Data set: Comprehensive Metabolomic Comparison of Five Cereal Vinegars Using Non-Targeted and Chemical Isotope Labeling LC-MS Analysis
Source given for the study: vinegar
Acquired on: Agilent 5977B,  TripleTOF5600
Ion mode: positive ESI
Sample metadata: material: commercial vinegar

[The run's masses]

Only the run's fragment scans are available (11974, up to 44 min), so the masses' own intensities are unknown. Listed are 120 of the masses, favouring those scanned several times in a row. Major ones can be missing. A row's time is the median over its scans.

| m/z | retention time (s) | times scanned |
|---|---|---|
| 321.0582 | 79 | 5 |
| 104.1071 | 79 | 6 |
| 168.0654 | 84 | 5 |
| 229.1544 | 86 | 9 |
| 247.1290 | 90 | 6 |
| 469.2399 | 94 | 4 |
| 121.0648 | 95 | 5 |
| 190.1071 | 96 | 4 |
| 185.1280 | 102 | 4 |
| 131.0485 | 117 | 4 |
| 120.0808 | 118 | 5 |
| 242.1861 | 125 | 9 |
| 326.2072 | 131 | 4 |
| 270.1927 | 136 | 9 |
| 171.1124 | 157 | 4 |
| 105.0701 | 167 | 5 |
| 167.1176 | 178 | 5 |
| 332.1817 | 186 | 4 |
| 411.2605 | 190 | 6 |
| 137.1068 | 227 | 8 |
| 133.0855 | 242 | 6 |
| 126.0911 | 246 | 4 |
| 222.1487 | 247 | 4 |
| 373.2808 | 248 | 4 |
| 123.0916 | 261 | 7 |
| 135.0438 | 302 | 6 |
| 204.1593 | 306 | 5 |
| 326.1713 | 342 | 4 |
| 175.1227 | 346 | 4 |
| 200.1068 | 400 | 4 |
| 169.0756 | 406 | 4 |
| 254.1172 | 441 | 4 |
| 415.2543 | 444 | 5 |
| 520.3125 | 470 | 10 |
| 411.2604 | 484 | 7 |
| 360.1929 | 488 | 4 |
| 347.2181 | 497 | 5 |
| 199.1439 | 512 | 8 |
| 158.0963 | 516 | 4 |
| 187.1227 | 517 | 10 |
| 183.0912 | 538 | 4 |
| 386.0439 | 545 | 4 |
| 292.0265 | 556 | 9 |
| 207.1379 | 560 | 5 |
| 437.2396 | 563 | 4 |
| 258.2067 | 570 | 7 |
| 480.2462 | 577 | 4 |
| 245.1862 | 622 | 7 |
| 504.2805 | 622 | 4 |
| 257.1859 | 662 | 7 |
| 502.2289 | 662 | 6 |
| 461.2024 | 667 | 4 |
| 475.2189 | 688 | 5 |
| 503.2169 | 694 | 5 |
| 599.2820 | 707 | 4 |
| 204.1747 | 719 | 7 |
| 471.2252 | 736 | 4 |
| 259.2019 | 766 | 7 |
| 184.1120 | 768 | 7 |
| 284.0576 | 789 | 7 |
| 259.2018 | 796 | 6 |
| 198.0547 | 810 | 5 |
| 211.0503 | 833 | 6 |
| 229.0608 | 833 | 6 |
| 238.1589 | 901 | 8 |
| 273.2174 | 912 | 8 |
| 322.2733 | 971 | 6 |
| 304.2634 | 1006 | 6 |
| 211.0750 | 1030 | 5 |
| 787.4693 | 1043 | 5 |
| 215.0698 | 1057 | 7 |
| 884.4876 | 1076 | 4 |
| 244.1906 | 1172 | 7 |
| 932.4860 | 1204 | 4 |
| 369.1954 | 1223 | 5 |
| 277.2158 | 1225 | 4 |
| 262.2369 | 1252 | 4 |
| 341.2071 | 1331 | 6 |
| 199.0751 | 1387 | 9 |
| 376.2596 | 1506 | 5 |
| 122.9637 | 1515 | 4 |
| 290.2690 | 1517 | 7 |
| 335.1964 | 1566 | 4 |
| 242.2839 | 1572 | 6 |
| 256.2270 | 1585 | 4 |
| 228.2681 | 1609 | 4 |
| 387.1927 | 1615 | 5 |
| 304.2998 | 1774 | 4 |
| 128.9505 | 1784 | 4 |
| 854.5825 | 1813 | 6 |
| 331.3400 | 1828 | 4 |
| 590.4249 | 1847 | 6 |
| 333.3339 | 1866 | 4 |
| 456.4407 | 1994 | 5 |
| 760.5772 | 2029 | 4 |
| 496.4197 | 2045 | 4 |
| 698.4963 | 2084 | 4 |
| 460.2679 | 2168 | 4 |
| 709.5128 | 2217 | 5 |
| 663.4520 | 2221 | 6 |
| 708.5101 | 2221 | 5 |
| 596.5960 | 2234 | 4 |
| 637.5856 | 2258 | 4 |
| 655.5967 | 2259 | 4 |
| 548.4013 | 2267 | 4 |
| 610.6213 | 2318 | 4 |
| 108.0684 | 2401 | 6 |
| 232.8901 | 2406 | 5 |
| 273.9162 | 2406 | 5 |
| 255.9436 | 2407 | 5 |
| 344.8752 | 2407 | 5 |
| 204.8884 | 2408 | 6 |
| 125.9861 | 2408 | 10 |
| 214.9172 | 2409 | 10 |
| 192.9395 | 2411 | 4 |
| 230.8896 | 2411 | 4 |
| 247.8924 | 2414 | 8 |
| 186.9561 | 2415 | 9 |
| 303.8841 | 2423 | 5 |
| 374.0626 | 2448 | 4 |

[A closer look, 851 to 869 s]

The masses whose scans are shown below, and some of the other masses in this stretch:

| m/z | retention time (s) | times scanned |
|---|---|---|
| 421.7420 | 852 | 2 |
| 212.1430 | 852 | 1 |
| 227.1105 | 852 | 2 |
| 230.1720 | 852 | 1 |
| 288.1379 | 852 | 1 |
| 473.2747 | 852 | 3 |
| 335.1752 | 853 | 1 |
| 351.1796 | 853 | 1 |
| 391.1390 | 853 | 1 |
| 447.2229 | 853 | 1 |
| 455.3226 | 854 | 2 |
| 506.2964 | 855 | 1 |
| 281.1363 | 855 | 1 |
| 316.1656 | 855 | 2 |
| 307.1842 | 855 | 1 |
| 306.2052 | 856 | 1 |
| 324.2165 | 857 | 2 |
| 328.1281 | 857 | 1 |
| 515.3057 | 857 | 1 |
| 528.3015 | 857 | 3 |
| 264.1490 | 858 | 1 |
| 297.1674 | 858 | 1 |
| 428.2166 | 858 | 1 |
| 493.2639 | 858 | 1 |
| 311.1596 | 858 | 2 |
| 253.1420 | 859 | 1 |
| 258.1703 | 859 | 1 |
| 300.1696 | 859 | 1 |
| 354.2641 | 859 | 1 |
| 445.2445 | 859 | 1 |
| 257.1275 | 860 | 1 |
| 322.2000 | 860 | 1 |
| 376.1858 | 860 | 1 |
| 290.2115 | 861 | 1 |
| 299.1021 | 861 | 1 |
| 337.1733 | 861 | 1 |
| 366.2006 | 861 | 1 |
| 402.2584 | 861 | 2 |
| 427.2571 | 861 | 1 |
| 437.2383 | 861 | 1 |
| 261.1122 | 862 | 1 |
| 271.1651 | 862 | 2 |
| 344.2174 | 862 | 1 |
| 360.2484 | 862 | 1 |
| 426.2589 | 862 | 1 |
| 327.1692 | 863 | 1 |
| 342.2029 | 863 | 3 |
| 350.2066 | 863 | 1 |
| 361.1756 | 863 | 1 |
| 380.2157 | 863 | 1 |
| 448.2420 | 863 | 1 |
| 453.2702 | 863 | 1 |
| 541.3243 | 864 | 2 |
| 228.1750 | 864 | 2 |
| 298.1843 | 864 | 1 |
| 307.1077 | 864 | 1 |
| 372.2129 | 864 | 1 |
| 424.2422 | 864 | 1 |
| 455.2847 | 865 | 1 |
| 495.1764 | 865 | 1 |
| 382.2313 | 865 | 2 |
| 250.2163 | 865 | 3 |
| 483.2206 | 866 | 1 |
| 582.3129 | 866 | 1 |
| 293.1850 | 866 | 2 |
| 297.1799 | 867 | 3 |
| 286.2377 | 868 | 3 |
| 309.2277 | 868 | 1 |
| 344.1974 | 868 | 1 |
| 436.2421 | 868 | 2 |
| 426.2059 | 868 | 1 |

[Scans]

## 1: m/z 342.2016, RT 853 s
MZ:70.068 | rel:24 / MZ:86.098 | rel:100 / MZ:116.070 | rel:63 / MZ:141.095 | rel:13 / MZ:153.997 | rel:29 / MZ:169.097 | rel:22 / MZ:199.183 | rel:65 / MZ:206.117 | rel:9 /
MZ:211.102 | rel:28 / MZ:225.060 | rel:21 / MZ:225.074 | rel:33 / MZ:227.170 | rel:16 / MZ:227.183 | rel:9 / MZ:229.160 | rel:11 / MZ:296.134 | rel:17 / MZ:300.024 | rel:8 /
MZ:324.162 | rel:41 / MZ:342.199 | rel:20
Tentative composition C16H28N3O5+. The call may need more than this one scan. Some main peaks are unassigned, so the spectrum may be mixed.

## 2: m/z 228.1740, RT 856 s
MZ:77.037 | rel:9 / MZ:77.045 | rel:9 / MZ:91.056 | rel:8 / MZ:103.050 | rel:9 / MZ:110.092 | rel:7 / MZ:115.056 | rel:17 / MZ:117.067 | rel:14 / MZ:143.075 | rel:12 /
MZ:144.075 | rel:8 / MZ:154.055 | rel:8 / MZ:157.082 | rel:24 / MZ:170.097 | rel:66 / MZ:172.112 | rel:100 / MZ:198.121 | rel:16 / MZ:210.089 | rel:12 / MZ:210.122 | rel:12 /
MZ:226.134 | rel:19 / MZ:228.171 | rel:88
Precursor loses C4H8 to 172.112. Low-mass fragments fit 170.097 C12H12N+.

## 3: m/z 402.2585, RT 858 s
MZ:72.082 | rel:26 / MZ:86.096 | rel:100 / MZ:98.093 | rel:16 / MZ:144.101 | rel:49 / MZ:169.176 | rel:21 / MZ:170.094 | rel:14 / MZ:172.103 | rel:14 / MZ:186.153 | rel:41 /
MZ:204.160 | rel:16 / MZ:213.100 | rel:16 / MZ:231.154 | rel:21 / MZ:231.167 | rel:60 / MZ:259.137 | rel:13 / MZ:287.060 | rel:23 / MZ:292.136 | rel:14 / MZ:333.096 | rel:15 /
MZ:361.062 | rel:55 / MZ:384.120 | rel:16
Low-mass fragments fit 86.096 C5H12N+, 72.082 C4H10N+.

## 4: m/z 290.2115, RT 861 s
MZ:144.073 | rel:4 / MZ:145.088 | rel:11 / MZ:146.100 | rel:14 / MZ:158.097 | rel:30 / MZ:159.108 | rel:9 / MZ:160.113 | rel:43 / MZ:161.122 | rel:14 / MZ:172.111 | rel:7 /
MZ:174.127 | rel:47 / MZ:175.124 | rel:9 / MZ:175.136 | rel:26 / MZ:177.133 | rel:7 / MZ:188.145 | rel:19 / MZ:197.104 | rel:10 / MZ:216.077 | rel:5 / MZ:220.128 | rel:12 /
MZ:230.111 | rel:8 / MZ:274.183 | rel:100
Low-mass fragments fit 160.113 C11H14N+, 158.097 C11H12N+.

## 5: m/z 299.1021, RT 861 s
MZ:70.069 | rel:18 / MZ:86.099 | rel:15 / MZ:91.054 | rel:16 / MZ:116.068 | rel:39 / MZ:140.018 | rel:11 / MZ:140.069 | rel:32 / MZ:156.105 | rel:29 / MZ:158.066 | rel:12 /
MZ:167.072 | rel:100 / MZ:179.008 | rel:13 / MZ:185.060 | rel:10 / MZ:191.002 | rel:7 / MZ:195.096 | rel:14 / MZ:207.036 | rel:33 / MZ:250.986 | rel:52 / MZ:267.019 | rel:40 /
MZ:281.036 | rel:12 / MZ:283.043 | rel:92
Low-mass fragments fit 91.054 C7H7+.

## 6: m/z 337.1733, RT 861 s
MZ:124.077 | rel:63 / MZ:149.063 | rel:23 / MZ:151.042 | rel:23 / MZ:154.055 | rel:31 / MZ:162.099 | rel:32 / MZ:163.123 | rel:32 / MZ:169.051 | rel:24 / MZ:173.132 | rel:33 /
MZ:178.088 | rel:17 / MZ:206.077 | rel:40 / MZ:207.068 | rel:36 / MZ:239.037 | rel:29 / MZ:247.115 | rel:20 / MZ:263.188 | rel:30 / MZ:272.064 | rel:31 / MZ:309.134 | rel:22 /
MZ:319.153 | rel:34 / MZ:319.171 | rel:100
Low-mass fragments fit 163.123 C10H15N2+.

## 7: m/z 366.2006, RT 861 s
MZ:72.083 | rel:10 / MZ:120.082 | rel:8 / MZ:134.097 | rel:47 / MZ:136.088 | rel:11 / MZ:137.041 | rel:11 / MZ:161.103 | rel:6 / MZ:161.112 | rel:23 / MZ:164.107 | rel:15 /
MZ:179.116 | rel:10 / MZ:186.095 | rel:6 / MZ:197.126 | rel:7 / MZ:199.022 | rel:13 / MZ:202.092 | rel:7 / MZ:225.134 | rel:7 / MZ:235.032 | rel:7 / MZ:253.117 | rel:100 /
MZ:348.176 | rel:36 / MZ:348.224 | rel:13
Low-mass fragments fit 134.097 C9H12N+, 120.082 C8H10N+.

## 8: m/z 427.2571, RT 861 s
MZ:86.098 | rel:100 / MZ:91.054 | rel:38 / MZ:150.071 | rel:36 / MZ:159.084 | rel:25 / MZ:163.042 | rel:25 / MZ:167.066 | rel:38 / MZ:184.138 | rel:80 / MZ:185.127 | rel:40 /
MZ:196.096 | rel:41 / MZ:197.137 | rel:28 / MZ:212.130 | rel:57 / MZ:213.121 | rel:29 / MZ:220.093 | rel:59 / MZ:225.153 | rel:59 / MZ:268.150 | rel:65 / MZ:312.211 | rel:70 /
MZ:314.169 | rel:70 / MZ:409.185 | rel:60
Low-mass fragments fit 91.054 C7H7+.

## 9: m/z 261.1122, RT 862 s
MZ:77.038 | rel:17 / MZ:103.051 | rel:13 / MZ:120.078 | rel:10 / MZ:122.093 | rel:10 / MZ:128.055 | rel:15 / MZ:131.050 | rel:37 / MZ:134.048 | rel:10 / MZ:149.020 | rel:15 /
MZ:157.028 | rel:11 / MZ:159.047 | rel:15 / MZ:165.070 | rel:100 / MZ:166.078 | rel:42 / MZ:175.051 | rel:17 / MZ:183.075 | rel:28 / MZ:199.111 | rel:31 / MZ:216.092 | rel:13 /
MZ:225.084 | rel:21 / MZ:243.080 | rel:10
Likely formula C15H16O4 ([M+H]+, ion C15H17O4+).
Peak formulas, by exact mass: 77.038 = C6H5+; 131.050 = C9H7O+; 165.070 = C13H9+; 166.078 = C13H10+•; 199.111 = C14H15O+

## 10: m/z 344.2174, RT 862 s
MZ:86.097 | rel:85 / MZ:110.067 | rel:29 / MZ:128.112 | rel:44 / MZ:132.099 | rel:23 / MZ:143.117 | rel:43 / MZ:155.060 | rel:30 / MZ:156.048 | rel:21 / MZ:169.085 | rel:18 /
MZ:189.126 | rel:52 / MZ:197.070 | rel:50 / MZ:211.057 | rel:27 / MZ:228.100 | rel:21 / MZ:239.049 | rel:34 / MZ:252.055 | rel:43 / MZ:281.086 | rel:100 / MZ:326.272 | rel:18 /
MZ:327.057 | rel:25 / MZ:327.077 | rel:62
Low-mass fragments fit 86.097 C5H12N+.

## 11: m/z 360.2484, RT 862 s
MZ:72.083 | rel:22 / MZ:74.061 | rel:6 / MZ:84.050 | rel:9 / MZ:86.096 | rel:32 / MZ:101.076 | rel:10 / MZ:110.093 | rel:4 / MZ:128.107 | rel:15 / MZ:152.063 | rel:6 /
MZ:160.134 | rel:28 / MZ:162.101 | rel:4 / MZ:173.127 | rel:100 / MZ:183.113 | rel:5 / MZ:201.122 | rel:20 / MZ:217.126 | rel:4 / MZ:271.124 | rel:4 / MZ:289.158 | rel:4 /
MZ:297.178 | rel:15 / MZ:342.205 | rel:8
Low-mass fragments fit 160.134 C8H18NO2+, 86.096 C5H12N+, 74.061 C3H8NO+.

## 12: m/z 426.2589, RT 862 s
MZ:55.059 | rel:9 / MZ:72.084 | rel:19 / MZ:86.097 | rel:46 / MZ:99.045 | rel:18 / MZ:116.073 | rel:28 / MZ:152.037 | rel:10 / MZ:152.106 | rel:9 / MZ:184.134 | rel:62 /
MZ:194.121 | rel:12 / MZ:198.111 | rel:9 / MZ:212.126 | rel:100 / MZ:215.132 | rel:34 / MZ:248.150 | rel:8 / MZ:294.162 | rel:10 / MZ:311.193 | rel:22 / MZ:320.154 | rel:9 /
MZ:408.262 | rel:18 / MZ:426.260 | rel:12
Low-mass fragments fit 99.045 C5H7O2+, 86.097 C5H12N+.

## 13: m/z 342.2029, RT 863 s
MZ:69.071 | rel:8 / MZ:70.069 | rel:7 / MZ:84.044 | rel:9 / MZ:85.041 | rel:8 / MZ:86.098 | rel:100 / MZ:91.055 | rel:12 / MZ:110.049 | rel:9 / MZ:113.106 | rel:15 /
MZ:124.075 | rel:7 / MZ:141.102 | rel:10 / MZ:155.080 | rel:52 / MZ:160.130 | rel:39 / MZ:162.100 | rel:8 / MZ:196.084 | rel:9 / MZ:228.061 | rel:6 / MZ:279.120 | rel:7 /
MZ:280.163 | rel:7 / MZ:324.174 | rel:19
Tentative composition C16H28N3O5+. The call may need more than this one scan.

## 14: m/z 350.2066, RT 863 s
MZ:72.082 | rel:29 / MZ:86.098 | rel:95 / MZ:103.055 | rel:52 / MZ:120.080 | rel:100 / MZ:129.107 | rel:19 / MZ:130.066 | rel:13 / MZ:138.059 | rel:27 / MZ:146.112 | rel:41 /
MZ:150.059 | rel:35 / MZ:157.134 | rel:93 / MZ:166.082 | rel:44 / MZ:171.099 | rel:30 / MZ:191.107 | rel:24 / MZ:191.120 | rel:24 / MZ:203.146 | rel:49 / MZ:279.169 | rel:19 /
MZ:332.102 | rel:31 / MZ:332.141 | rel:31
Likely formula C18H27N3O4 ([M+H]+, ion C18H28N3O4+).

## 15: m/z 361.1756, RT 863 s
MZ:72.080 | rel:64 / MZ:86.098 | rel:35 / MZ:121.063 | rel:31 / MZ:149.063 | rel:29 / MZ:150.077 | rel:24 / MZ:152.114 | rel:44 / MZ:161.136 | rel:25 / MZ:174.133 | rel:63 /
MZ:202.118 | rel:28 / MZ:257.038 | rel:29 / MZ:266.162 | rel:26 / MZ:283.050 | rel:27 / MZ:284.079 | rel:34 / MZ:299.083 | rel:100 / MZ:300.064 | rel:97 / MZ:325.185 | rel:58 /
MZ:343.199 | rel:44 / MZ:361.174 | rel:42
Low-mass fragments fit 72.080 C4H10N+.

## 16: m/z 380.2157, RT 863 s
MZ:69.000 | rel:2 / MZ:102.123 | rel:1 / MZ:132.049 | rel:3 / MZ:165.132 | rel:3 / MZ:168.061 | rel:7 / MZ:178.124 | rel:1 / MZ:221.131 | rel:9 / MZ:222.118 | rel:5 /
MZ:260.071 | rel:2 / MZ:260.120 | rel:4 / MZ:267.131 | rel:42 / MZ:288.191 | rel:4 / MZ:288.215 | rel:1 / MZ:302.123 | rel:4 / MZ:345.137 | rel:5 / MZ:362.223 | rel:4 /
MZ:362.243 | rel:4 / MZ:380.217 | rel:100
Likely formula C17H31N3O5 ([M+Na]+, ion C17H31N3NaO5+). This ion alone may not settle the call.
Peak formulas, by exact mass: 168.061 = C3H10N3O5+; 267.131 = C11H20N2NaO4+; 380.217 = C17H31N3NaO5+ precursor

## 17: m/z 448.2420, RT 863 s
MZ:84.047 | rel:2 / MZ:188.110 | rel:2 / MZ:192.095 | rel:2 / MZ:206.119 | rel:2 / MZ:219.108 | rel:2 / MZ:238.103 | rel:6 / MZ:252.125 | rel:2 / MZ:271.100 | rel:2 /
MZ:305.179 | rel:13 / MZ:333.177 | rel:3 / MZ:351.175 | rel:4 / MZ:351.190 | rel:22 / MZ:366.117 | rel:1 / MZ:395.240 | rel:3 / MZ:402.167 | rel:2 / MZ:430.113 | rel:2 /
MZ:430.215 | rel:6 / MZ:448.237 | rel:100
Candidate ion formulas, none certain: C27H34N3OS+, score 0.12.

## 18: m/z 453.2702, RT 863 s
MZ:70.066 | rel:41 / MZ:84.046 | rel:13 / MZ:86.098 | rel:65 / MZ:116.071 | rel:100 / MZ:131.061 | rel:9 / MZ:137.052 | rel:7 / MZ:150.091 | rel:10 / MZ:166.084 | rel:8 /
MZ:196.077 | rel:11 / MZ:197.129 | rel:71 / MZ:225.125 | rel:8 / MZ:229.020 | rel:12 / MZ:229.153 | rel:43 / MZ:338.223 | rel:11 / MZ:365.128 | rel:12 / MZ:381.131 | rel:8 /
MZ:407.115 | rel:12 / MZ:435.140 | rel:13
Low-mass fragments fit 116.071 C5H10NO2+, 86.098 C5H12N+.

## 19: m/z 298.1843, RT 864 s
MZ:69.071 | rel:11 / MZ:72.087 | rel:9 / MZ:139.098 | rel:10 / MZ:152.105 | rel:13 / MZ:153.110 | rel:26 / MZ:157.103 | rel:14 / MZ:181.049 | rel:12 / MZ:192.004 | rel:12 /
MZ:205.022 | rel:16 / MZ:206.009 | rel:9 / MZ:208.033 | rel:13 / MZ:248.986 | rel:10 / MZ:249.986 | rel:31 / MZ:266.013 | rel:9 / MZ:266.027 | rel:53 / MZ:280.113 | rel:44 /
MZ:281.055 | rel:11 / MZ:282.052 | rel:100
Tentative composition C15H25N2O4+. What was isolated is the M+1 isotope of that ion.

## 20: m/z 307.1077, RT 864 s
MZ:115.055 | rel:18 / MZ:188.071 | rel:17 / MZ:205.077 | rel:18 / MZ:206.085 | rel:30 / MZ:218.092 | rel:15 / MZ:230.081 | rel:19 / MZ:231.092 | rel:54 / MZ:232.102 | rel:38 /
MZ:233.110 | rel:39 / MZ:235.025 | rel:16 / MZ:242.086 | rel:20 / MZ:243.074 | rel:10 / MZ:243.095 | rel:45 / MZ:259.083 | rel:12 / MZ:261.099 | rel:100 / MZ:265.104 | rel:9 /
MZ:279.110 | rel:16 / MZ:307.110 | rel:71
Likely formula C18H14N2O3 ([M+H]+, ion C18H15N2O3+).

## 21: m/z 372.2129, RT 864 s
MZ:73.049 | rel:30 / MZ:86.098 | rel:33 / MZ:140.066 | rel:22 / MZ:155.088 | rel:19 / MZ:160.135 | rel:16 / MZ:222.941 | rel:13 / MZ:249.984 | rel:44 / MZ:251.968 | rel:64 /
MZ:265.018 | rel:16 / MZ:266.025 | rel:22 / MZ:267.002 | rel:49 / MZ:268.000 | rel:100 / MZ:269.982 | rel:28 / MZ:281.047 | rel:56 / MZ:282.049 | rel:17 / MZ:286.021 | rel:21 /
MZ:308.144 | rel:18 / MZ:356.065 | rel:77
Low-mass fragments fit 160.135 C8H18NO2+, 86.098 C5H12N+.

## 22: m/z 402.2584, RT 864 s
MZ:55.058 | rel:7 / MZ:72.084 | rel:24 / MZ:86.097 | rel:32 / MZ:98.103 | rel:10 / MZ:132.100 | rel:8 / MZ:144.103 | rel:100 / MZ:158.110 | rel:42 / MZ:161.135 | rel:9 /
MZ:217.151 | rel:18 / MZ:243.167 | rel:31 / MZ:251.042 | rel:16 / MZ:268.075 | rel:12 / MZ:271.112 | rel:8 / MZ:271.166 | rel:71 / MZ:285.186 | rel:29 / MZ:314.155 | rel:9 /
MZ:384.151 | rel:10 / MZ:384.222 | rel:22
Tentative composition C19H36N3O6+.
Peak formulas, by exact mass: 86.097 = C5H12N+; 144.103 = C7H14NO2+; 158.110 = C12H14+•; 271.166 = C13H23N2O4+; 285.186 = C17H23N3O+•
Chance of each structure for C19H35N3O6 [M+H]+: 8% CCC(C)C(NC(=O)C(NC(=O)C(NC(=O)C(C)O)C(C)C)C(C)C)C(=O)O (in silico); 5% CC(C)CC(NC(=O)C(NC(=O)C(NC(=O)C(C)O)C(C)C)C(C)C)C(=O)O (in silico); 87% other

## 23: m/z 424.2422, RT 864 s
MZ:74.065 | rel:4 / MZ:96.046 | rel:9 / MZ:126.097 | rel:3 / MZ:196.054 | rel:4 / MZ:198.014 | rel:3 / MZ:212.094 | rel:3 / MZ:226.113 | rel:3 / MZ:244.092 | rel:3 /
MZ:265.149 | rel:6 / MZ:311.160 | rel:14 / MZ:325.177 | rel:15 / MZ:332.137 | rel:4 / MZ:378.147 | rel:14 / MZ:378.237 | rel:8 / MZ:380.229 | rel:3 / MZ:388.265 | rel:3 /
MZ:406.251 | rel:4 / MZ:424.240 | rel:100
Precursor loses HCl to 388.265, CH2O2 to 378.237.

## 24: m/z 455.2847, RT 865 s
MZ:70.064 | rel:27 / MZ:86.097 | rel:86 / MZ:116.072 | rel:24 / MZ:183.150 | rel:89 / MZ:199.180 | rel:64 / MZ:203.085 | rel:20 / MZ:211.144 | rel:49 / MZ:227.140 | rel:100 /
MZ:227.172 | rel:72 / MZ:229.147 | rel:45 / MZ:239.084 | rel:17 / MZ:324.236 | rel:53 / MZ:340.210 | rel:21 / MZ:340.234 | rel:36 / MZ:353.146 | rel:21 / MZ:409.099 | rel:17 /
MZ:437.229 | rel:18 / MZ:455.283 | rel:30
Tentative composition C22H39N4O6+.
Peak formulas, by exact mass: 70.064 = C4H8N+; 86.097 = C5H12N+; 183.150 = C10H19N2O+; 199.180 = C11H23N2O+; 203.085 = C16H11+; 211.144 = C11H19N2O2+; 227.140 = C11H19N2O3+; 229.147 = C15H19NO+•; 239.084 = C19H11+; 455.283 = C22H39N4O6+ precursor
Chance of each structure for C22H38N4O6 [M+H]+: 11% CC(C)CC(NC(=O)C1CCCN1)C(=O)NC(CC(C)C)C(=O)N1CC(O)CC1C(=O)O (in silico); 89% other

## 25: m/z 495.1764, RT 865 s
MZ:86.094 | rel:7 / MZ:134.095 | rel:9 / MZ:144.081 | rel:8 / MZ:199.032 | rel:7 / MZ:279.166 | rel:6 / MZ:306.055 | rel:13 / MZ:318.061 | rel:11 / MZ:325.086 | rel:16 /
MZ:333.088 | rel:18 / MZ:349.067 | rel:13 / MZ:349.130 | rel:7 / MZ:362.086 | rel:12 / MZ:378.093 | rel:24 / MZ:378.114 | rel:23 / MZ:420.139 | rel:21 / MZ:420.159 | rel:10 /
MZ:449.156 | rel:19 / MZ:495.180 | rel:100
Low-mass fragments fit 144.081 C10H10N+.

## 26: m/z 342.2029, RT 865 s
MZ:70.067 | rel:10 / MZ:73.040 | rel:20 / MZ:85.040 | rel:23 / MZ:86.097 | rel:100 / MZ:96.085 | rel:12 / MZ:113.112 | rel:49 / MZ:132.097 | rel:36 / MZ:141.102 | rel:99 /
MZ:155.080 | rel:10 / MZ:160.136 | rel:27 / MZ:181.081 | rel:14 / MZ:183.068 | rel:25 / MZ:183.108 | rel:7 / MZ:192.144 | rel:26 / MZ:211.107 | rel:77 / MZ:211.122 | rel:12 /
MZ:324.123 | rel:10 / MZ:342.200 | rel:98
Tentative composition C16H28N3O5+. The call may need more than this one scan.
Peak formulas, by exact mass: 73.040 = C2H5N2O+; 85.040 = C3H5N2O+; 86.097 = C5H12N+; 141.102 = C7H13N2O+; 181.081 = C5H13N2O5+; 183.068 = C12H9NO+•; 211.107 = C10H15N2O3+; 211.122 = C14H15N2+; 342.200 = C16H28N3O5+ precursor

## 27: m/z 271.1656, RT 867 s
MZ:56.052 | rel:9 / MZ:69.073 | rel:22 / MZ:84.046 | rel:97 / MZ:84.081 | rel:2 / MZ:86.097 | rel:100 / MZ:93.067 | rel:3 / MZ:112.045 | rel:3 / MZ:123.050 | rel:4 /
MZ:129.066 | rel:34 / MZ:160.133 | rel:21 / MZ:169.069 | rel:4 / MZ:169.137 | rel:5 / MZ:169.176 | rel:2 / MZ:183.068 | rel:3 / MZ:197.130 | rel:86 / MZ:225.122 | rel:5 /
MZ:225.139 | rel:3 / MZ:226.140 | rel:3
The ion is C13H23N2O4+. A better scan would help confirm this.

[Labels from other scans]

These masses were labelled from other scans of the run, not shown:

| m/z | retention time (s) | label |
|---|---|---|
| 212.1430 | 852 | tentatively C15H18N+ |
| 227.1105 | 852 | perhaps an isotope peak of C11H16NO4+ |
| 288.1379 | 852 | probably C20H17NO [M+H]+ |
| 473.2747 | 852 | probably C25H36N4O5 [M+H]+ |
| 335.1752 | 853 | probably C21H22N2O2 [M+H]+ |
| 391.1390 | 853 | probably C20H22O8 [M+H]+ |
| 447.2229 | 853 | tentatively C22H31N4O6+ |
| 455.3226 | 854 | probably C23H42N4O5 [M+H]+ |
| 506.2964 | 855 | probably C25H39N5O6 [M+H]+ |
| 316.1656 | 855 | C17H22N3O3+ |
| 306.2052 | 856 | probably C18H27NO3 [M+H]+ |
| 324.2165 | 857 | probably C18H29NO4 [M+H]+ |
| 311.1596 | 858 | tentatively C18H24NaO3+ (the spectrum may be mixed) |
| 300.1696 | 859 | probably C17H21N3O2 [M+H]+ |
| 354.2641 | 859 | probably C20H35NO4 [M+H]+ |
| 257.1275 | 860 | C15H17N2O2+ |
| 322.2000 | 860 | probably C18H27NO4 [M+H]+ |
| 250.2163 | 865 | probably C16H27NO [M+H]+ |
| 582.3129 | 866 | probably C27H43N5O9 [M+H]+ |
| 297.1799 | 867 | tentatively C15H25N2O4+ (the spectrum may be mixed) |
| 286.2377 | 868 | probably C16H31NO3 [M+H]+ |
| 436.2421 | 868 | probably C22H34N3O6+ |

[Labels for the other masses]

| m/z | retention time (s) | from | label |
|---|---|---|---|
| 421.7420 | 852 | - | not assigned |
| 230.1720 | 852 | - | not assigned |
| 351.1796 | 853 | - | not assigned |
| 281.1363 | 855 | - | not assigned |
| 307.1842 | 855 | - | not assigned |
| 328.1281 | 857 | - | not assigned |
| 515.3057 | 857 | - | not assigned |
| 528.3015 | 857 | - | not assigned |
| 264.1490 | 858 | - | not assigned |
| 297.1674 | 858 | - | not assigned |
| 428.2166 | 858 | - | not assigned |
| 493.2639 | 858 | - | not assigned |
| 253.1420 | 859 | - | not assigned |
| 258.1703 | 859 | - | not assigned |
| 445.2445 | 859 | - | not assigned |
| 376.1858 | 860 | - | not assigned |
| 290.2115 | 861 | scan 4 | not assigned |
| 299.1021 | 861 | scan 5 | not assigned |
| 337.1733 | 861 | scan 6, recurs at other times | not assigned (perhaps background, or a peak's tail) |
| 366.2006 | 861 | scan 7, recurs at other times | not assigned (perhaps background, or a peak's tail) |
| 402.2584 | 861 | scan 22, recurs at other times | tentatively C19H36N3O6+ (perhaps background, or a peak's tail) |
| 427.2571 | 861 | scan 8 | not assigned |
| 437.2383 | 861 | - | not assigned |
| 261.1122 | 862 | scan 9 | probably C15H16O4 [M+H]+ |
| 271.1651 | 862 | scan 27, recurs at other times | probably C13H23N2O4+ (perhaps background, or a peak's tail) |
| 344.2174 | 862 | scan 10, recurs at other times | not assigned (perhaps background, or a peak's tail) |
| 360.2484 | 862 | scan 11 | not assigned |
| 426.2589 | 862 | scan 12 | not assigned |
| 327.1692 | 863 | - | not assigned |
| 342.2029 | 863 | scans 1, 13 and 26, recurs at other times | tentatively C16H28N3O5+ (the spectrum may be mixed) (perhaps background, or a peak's tail) |
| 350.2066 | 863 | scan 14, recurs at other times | probably C18H27N3O4 [M+H]+ (perhaps background, or a peak's tail) |
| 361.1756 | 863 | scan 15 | not assigned |
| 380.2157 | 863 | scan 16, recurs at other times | probably C17H31N3O5 [M+Na]+ (perhaps background, or a peak's tail) |
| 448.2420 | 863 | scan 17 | not assigned |
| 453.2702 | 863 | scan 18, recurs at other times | not assigned (perhaps background, or a peak's tail) |
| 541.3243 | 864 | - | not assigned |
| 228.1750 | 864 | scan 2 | not assigned |
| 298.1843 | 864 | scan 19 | perhaps an isotope peak of C15H25N2O4+ |
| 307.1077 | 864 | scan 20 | probably C18H14N2O3 [M+H]+ |
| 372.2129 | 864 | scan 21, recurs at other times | not assigned (perhaps background, or a peak's tail) |
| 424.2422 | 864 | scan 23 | not assigned |
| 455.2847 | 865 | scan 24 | tentatively C22H39N4O6+ |
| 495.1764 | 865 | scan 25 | not assigned |
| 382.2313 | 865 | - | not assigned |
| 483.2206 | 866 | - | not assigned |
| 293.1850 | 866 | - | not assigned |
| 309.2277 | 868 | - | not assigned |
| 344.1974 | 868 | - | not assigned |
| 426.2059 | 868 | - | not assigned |